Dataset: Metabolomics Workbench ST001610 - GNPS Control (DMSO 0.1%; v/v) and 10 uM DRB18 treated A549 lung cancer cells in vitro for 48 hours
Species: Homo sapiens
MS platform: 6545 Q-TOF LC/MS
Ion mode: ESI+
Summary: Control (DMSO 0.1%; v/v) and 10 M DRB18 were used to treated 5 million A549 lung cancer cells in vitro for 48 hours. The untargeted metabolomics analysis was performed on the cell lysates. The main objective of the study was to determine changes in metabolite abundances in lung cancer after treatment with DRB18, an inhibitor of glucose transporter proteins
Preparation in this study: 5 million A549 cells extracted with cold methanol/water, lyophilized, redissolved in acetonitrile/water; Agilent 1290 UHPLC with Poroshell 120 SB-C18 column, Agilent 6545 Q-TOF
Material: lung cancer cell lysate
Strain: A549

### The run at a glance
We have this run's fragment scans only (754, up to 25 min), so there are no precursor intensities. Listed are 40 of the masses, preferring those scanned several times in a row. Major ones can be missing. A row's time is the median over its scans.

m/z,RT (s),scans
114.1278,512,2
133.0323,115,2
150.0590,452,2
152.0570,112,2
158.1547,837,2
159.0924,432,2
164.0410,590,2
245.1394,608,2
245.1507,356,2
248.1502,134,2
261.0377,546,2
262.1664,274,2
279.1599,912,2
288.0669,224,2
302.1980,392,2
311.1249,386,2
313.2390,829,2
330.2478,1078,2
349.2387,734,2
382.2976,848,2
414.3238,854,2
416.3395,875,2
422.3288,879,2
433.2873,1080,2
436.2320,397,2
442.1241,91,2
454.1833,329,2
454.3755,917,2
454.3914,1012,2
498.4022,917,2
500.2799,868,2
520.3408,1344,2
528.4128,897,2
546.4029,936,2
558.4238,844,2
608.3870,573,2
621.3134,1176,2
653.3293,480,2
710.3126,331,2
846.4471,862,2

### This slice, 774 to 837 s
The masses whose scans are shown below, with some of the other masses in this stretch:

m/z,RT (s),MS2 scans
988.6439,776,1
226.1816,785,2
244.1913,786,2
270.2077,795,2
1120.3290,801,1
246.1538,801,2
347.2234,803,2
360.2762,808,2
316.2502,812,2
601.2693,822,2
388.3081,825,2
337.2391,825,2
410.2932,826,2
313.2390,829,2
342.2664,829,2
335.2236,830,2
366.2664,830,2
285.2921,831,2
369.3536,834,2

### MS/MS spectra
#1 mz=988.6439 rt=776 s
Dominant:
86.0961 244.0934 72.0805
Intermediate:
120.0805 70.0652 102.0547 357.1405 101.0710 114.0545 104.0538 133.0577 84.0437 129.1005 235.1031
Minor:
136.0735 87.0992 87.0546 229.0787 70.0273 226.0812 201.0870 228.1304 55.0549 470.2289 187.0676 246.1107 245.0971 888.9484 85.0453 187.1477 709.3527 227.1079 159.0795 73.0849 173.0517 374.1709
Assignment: Small ions: 120.0805 C8H10N+, 114.0545 C5H8NO2+, 102.0547 C4H8NO2+, 101.0710 C4H9N2O+, 87.0546 C3H7N2O+, 86.0961 C5H12N+, 72.0805 C4H10N+, 70.0652 C4H8N+, 55.0549 C4H7+. Commonly read as 120.0805 (phenylalanine immonium), 86.0961 (leucine or isoleucine immonium), 70.0652 (proline immonium), though other structures fit. Formula: undetermined. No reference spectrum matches.

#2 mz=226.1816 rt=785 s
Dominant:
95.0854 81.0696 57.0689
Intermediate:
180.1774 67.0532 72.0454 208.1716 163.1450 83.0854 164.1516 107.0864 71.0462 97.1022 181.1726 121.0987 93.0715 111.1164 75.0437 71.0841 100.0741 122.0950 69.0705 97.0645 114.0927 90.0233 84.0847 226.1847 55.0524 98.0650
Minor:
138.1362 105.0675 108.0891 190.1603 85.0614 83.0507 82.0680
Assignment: Ion formula C13H24NO2+; adduct and structure open. Estimated probability 0.99.
Fragment ions: 57.0689 C4H9+ (C9H15NO2 lost); 67.0532 C5H7+ (C8H17NO2 lost); 69.0705 C5H9+ (C8H15NO2 lost); 75.0437 C3H7O2+ (C10H17N lost); 81.0696 C6H9+ (C7H15NO2 lost); 83.0854 C6H11+ (C7H13NO2 lost); 95.0854 C7H11+ (C6H13NO2 lost); 97.0645 C6H9O+ (C7H15NO lost); 97.1022 C7H13+ (C6H11NO2 lost); 107.0864 C8H11+ (C5H13NO2 lost); 111.1164 C8H15+ (C5H9NO2 lost); 190.1603 C13H20N+ (2 H2O lost)

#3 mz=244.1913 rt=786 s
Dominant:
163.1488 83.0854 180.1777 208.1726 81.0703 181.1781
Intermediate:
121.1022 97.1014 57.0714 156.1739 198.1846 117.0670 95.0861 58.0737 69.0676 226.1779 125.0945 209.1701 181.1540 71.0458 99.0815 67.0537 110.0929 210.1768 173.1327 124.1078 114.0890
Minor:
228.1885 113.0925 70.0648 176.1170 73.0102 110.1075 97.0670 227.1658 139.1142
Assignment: Ion formula C13H26NO3+; adduct and structure open. A better scan would help confirm this.

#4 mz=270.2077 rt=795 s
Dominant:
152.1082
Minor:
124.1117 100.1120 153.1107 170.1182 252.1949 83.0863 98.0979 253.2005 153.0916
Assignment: Likely formula C15H27NO3 ([M+H]+, ion C15H28NO3+). Estimated probability 0.93.
Fragment ions: 83.0863 C6H11+ (C9H17NO3 lost); 100.1120 C6H14N+ (C9H14O3 lost); 124.1117 C8H14N+ (C7H14O3 lost); 152.1082 C9H14NO+ (C6H14O2 lost); 153.0916 C9H13O2+ (C6H15NO lost); 170.1182 C9H16NO2+ (C6H12O lost); 252.1949 C15H26NO2+ (H2O lost)

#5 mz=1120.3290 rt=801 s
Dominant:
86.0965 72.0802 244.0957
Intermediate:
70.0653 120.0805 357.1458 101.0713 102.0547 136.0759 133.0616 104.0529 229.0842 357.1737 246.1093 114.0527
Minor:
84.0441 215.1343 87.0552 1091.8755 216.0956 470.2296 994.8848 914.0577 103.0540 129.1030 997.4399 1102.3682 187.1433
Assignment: Small ions: 129.1030 C6H13N2O+, 120.0805 C8H10N+, 103.0540 C8H7+, 102.0547 C4H8NO2+, 101.0713 C4H9N2O+, 87.0552 C3H7N2O+, 86.0965 C5H12N+, 84.0441 C4H6NO+, 72.0802 C4H10N+, 70.0653 C4H8N+. Commonly read as 120.0805 (phenylalanine immonium), 86.0965 (leucine or isoleucine immonium), 70.0653 (proline immonium), though other structures fit. Formula: undetermined. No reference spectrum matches.

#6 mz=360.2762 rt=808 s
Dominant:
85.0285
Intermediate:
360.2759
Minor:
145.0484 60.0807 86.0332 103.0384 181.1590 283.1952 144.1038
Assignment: [M+H]+ of CAR 12:0;O, C19H37NO5 (rule-based lipid annotation). The places of the oxygens and of any double bond are not determined.
Fragment ions: 60.0807 C3H10N+; 85.0285 C4H5O2+; 103.0384 C4H7O3+; 181.1590 C12H21O+ (C7H17NO4 lost); 360.2759 C19H38NO5+ precursor

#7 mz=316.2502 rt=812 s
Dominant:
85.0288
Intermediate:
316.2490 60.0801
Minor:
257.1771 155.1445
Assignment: C17H33NO4, seen as [M+H]+: CAR 10:0. Branching and the place of the chain on the backbone are not determined. Compound class: acylcarnitine.
Fragment ions: 60.0801 C3H10N+; 85.0288 C4H5O2+; 316.2490 C17H34NO4+ precursor

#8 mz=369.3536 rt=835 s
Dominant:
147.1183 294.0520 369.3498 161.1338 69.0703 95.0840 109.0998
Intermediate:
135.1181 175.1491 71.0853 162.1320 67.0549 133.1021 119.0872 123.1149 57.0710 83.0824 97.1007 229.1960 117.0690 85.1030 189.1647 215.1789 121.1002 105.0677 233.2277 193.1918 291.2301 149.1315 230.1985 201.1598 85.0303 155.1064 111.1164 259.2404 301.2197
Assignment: Ion formula C27H45+; adduct and structure open.

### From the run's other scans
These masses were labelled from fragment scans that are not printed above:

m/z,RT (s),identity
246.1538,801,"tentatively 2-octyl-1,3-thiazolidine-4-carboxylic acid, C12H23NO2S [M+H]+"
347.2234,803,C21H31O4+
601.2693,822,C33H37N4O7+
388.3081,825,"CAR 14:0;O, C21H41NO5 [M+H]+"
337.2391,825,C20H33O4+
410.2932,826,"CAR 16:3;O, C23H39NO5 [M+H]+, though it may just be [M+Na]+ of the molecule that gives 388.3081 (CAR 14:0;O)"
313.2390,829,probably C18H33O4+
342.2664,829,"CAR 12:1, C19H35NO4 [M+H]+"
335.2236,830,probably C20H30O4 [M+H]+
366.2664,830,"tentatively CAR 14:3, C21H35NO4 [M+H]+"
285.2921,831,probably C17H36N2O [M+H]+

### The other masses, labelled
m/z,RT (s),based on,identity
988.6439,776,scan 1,unknown
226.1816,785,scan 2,C13H24NO2+
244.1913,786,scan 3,probably C13H26NO3+
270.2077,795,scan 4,probably C15H27NO3 [M+H]+
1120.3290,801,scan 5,unknown
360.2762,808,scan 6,"CAR 12:0;O, C19H37NO5 [M+H]+"
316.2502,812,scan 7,"putatively CAR 10:0, C17H33NO4 [M+H]+"
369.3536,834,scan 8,probably C27H45+